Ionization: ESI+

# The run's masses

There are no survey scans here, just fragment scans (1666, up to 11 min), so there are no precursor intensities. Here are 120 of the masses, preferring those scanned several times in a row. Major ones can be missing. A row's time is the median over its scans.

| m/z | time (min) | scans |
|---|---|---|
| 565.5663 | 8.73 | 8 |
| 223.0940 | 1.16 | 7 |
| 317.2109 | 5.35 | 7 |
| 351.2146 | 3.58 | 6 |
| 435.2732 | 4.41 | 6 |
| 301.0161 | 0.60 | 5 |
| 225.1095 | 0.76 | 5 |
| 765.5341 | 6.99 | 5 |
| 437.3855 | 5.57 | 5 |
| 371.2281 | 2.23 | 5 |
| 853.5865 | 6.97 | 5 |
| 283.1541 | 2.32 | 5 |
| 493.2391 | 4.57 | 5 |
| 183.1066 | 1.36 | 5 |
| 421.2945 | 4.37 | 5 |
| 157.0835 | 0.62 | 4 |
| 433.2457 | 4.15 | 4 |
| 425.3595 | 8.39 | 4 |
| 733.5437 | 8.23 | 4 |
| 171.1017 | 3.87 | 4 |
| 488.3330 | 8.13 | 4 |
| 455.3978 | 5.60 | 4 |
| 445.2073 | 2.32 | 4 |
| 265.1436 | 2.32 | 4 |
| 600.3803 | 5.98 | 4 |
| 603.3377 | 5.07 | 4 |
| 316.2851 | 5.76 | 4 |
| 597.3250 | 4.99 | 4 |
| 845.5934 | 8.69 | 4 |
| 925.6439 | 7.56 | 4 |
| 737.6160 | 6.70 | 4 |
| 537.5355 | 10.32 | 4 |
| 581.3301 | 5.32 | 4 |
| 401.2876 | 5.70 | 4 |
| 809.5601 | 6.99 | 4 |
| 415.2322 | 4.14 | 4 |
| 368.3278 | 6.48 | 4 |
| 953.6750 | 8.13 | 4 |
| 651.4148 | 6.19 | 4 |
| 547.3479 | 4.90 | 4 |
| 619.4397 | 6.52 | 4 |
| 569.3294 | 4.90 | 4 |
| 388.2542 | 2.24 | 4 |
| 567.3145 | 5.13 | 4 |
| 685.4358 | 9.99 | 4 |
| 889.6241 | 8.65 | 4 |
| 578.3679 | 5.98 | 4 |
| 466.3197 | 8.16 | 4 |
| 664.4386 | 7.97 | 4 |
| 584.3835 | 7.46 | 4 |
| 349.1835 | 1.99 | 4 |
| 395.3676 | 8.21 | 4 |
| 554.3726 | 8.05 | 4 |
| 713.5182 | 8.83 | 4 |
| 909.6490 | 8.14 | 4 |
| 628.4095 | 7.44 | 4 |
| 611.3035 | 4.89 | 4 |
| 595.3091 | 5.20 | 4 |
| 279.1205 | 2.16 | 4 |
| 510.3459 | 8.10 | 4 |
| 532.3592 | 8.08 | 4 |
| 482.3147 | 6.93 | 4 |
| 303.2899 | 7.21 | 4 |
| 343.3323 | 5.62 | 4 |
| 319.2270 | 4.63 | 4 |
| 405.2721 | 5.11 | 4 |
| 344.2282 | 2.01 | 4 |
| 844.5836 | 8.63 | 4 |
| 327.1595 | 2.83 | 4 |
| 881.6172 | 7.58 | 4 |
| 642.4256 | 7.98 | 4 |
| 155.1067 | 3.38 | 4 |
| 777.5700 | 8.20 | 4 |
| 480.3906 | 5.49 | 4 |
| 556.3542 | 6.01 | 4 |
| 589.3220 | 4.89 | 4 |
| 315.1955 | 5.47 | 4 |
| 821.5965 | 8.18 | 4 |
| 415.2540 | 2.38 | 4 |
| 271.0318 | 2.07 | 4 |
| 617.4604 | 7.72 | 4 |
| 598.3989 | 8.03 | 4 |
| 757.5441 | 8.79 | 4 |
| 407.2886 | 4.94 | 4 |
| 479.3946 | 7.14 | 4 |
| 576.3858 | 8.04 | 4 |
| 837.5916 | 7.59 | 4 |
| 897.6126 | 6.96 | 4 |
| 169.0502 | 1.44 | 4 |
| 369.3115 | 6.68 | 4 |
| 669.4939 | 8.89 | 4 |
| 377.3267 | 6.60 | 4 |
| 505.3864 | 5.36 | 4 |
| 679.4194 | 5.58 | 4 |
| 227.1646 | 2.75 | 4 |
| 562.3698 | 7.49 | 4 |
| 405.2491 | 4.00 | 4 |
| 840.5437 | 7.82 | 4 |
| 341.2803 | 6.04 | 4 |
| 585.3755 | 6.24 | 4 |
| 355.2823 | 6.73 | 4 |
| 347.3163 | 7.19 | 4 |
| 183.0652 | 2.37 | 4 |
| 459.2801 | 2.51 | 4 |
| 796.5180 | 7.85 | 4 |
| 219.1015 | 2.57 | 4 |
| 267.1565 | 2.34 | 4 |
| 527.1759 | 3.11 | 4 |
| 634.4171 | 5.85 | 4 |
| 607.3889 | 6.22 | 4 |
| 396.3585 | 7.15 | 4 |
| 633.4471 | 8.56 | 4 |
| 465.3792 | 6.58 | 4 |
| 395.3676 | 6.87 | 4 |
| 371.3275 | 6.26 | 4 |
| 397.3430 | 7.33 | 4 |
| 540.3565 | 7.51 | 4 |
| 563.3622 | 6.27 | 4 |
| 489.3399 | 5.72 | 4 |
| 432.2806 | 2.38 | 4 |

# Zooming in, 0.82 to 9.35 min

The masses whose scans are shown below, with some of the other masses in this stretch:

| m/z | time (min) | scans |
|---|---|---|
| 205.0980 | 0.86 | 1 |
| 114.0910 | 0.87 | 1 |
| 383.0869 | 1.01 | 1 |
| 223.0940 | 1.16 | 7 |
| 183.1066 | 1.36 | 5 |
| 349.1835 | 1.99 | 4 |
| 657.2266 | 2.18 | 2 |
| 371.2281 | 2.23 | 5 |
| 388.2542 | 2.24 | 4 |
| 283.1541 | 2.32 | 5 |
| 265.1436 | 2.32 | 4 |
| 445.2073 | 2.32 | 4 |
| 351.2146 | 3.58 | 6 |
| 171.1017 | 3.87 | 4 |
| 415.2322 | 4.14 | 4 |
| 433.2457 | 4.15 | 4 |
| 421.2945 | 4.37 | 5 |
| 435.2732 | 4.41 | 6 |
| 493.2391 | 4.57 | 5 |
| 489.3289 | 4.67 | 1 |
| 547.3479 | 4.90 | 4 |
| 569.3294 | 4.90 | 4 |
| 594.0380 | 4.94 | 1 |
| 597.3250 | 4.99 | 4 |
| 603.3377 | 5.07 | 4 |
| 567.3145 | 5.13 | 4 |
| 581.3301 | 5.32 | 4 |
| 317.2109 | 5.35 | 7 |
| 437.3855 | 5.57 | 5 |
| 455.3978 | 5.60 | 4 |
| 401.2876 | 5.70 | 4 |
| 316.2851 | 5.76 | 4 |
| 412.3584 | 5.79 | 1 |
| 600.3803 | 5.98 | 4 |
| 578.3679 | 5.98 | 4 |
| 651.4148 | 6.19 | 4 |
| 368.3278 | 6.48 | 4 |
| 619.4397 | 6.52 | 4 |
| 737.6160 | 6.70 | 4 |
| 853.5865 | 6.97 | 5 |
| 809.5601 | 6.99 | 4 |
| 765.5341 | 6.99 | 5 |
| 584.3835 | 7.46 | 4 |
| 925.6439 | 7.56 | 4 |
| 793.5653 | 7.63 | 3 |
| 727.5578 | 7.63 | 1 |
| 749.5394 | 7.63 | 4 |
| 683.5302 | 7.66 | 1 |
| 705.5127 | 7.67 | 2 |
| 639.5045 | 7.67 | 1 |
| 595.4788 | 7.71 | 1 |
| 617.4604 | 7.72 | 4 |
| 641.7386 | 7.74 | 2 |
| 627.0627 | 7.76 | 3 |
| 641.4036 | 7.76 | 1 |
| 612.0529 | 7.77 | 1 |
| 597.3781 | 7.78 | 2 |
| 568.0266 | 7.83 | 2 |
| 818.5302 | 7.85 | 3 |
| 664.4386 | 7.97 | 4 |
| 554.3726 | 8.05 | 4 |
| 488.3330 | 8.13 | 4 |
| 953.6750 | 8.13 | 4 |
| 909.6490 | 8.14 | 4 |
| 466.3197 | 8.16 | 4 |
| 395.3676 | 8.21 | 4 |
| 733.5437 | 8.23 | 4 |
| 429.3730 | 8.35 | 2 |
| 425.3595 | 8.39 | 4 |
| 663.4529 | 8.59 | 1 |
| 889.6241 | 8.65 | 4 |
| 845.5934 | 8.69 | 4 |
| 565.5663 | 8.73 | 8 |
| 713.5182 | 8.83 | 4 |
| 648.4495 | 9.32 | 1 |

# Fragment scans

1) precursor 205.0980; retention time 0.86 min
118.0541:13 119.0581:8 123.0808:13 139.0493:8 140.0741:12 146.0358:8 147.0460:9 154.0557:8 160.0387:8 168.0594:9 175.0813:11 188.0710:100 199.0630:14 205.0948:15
Ion formula C11H13N2O2+; adduct and structure open.
Peak assignments:
- 123.0808 C8H11O+ (C3H2N2O lost)
- 139.0493 C6H7N2O2+ (C5H6 lost)
- 160.0387 C9H6NO2+ (C2H7N lost)
- 188.0710 C11H10NO2+ (NH3 lost)
- 205.0948 precursor

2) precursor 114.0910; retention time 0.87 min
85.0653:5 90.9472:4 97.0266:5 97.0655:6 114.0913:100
Ion formula C6H12NO+; adduct and structure open.
Peak assignments:
- 85.0653 C5H9O+ (CH3N lost)
- 97.0655 C6H9O+ (NH3 lost)
- 114.0913 precursor

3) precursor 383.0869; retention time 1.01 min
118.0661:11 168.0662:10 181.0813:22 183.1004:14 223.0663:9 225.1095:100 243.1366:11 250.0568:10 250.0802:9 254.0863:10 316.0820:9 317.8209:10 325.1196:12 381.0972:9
Not annotated.

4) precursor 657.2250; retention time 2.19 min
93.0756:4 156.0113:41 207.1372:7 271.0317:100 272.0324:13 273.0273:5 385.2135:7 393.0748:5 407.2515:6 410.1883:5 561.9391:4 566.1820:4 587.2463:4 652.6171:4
Formula only (level 4): C34H35F3N2O6S, [M+H]+.
Peak assignments:
- 156.0113 C6H6NO2S+
- 207.1372 C13H19O2+

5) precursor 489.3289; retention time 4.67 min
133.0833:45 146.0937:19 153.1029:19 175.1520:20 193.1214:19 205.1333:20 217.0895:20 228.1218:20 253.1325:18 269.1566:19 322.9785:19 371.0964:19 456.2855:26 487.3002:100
Unknown.

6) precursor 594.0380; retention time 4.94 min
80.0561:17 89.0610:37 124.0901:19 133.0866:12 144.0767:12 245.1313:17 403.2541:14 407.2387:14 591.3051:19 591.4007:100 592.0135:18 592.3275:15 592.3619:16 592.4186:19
Small ions: 144.0767 C5H10N3O2+.

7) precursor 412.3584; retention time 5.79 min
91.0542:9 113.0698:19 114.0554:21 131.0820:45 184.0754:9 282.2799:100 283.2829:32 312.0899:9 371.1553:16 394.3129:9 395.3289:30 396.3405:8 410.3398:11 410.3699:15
Small ions: 114.0554 C5H8NO2+, 91.0542 C7H7+.

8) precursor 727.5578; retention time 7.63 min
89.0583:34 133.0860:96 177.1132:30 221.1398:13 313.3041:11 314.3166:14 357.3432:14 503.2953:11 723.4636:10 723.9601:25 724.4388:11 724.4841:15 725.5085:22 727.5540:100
Best ion formula, uncertain: C38H79O12+.

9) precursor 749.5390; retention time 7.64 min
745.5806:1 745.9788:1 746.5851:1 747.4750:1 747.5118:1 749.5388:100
Best ion formula, uncertain: C38H78NaO12+. Another ion of the same compound would help confirm this.

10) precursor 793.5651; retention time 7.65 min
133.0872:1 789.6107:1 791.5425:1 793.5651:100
Best ion formula, uncertain: C40H82NaO13+. Another ion of the same compound would help confirm this.

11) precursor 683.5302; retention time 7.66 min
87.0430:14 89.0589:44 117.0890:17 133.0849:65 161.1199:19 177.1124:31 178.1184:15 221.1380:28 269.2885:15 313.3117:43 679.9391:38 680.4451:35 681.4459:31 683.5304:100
[M+H]+ of C36H74O11; a weak lead is CCCCCCCCCCCCCCCCOCCOCCOCCOCCOCCOCCOCCOCCOCCOCCO or something close to it.

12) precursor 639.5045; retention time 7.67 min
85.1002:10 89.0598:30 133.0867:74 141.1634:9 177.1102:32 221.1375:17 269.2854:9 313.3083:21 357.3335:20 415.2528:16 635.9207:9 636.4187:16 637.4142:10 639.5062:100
Best ion formula, uncertain: C34H71O10+. A better scan would help confirm this.
Peak assignments:
- 85.1002 C6H13+
- 141.1634 C10H21+
- 415.2528 C18H39O10+
- 639.5062 precursor
Structure candidates for C34H70O10 [M+H]+, most likely first:
- 0.15 CCCCCCCCCCCCCCCCOCCOCCOCCOCCOCCOCCOCCOCCOCCO
- 0.04 CC(C)(C)OCCCCCCCCCCCCCCOCCOCCOCCOCCOCCOCCOCCOCCO
- 0.81 not listed

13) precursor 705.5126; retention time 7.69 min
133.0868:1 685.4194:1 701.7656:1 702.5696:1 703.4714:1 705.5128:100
Elutes with scan 11, and together they fit one molecule, C36H74O11, as [M+H]+ there and [M+Na]+ here. So this ion is probably C36H74NaO11+.

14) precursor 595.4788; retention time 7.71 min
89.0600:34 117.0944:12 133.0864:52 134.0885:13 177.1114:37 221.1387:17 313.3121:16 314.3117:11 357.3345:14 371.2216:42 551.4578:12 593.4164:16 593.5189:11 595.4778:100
Best ion formula, uncertain: C32H67O9+. A better scan would help confirm this.

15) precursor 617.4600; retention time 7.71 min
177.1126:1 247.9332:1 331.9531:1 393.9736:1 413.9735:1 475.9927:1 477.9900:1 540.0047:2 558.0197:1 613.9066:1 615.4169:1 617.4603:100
Best ion formula, uncertain: C32H66NaO9+. Another ion of the same compound would help confirm this.

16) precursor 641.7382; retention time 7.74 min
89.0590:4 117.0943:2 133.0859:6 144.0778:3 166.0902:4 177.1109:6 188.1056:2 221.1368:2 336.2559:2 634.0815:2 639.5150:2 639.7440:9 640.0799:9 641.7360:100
Small ions: 133.0859 C6H13O3+, 89.0590 C4H9O2+.

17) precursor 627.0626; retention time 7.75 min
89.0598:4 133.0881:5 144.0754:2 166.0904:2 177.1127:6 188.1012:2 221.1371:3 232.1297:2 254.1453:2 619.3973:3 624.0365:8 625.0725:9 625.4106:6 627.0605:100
Small ions: 89.0598 C4H9O2+.

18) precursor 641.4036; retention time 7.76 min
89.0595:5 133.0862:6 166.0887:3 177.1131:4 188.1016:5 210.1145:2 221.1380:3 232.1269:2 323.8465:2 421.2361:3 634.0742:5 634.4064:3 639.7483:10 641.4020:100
Best ion formula, uncertain: C36H58NaO8+. A better scan would help confirm this.

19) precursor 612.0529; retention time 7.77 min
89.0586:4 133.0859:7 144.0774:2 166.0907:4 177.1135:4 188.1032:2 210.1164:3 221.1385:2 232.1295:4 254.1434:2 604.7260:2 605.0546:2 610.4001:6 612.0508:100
Small ions: 133.0859 C6H13O3+.

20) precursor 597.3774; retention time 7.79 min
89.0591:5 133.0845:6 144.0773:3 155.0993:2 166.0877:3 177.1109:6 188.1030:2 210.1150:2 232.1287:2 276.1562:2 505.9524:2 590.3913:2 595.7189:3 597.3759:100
Small ions: 89.0591 C4H9O2+.

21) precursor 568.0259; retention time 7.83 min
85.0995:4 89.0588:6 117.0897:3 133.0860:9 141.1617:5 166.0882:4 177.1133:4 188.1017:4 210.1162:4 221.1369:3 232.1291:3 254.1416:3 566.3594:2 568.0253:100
Small ions: 133.0860 C6H13O3+.

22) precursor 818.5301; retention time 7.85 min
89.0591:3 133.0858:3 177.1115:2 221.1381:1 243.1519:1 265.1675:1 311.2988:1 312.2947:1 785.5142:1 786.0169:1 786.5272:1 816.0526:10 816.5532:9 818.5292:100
Best ion formula, uncertain: C46H77NO9P+. A better scan would help confirm this.

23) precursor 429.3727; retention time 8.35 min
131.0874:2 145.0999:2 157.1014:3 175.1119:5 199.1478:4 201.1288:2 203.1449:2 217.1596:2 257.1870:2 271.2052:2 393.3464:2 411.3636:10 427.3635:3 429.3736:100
Ion formula C29H49O2+; adduct and structure open.
Peak assignments:
- 157.1014 C12H13+
- 175.1119 C12H15O+
- 199.1478 C15H19+
- 271.2052 C19H27O+ (C10H22O lost)
- 411.3636 C29H47O+ (H2O lost)
- 429.3736 precursor

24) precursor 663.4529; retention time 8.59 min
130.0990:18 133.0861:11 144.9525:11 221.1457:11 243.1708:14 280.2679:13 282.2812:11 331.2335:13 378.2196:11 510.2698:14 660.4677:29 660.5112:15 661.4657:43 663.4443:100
Small ions: 133.0861 C6H13O3+.

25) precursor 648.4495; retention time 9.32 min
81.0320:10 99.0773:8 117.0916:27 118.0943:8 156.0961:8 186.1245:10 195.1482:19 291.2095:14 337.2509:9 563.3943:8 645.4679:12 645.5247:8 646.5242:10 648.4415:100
Small ions: 117.0916 C6H13O2+.

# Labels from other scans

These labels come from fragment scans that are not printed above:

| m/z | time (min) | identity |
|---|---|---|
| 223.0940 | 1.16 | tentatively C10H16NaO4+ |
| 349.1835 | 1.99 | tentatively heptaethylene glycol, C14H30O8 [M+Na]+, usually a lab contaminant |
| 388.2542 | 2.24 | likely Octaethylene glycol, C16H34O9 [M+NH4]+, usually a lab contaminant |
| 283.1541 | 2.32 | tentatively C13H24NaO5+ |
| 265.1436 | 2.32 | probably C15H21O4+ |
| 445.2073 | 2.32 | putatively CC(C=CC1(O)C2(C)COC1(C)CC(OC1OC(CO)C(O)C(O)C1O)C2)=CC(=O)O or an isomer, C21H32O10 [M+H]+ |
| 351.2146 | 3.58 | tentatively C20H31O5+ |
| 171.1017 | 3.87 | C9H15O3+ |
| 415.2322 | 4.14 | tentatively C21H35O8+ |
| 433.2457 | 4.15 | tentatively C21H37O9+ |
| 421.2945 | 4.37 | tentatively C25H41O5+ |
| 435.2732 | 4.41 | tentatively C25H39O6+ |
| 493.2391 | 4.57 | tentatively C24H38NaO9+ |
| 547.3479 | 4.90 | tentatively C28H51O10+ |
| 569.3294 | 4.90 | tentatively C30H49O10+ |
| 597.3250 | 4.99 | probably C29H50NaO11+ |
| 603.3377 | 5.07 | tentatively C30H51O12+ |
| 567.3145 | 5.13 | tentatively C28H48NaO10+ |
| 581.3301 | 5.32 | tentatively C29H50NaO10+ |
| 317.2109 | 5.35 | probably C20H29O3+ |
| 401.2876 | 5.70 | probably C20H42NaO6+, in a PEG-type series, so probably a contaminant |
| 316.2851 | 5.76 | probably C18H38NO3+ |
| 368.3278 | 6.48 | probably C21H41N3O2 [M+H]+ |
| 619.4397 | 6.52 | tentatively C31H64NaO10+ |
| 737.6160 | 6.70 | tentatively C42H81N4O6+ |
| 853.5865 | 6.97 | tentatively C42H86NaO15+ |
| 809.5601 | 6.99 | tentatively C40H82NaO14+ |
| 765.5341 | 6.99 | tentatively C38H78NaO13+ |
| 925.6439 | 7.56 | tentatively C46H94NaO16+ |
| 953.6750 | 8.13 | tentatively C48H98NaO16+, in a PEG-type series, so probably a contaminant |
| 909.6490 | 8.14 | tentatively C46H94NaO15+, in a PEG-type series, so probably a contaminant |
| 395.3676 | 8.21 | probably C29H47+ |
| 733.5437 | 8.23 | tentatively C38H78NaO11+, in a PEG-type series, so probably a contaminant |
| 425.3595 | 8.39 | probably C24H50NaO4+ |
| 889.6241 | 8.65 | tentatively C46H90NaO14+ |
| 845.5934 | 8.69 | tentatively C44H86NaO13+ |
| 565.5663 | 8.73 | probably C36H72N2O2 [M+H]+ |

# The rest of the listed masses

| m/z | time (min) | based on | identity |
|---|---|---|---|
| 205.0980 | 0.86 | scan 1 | C11H13N2O2+ |
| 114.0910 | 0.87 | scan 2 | C6H12NO+ |
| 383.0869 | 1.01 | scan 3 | unknown |
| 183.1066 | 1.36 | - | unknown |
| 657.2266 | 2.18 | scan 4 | probably C34H35F3N2O6S [M+H]+ |
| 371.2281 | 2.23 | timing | probably [M+H]+ of the molecule that gives 388.2542 (likely Octaethylene glycol), usually a lab contaminant |
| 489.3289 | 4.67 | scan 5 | unknown |
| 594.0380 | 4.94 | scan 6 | unknown |
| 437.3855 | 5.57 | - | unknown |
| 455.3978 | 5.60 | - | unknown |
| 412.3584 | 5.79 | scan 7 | unknown |
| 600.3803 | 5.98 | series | likely a PEG-type polymer or detergent, in a series with steps of C2H4O |
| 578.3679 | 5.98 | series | likely a PEG-type polymer or detergent, in a series with steps of C2H4O |
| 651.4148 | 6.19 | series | likely a PEG-type polymer or detergent, in a series with steps of C2H4O |
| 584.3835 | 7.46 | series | likely a PEG-type polymer or detergent, in a series with steps of C2H4O |
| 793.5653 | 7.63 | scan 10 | tentatively C40H82NaO13+ |
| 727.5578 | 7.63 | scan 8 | tentatively C38H79O12+ |
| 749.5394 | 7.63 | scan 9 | tentatively C38H78NaO12+ |
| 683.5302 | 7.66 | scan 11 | tentatively CCCCCCCCCCCCCCCCOCCOCCOCCOCCOCCOCCOCCOCCOCCOCCO or an isomer, C36H74O11 [M+H]+, usually a lab contaminant |
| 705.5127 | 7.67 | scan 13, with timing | probably [M+Na]+ of the molecule that gives 683.5302 (C36H74O11), usually a lab contaminant |
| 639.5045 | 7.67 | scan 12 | tentatively C34H71O10+ |
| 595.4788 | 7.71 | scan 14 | tentatively C32H67O9+ |
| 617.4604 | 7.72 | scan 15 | tentatively C32H66NaO9+ |
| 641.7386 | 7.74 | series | likely a PEG-type polymer or detergent, in a series with steps of C2H4O |
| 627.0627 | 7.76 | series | likely a PEG-type polymer or detergent, in a series with steps of C2H4O |
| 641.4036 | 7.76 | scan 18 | tentatively C36H58NaO8+ |
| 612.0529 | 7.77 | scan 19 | unknown |
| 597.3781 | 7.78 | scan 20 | unknown |
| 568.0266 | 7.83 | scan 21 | unknown |
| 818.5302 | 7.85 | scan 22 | tentatively C46H77NO9P+, in a PEG-type series, so probably a contaminant |
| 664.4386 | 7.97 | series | likely a PEG-type polymer or detergent, in a series with steps of C2H4O |
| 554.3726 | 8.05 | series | likely a PEG-type polymer or detergent, in a series with steps of C2H4O |
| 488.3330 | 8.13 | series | likely a PEG-type polymer or detergent, in a series with steps of C2H4O |
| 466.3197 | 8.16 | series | likely a PEG-type polymer or detergent, in a series with steps of C2H4O |
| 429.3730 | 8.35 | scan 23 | C29H49O2+ |
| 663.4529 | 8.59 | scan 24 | unknown |
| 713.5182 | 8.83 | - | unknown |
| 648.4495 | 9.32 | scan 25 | unknown |

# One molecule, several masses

- At 2.24 min, 2 masses probably come from one molecule, likely Octaethylene glycol (C16H34O9), usually a lab contaminant: 388.2542 [M+NH4]+ and 371.2281 [M+H]+.
- At 7.66 min, 2 masses probably come from one molecule, tentatively CCCCCCCCCCCCCCCCOCCOCCOCCOCCOCCOCCOCCOCCOCCOCCO or an isomer (C36H74O11), usually a lab contaminant: 683.5302 [M+H]+ and 705.5127 [M+Na]+.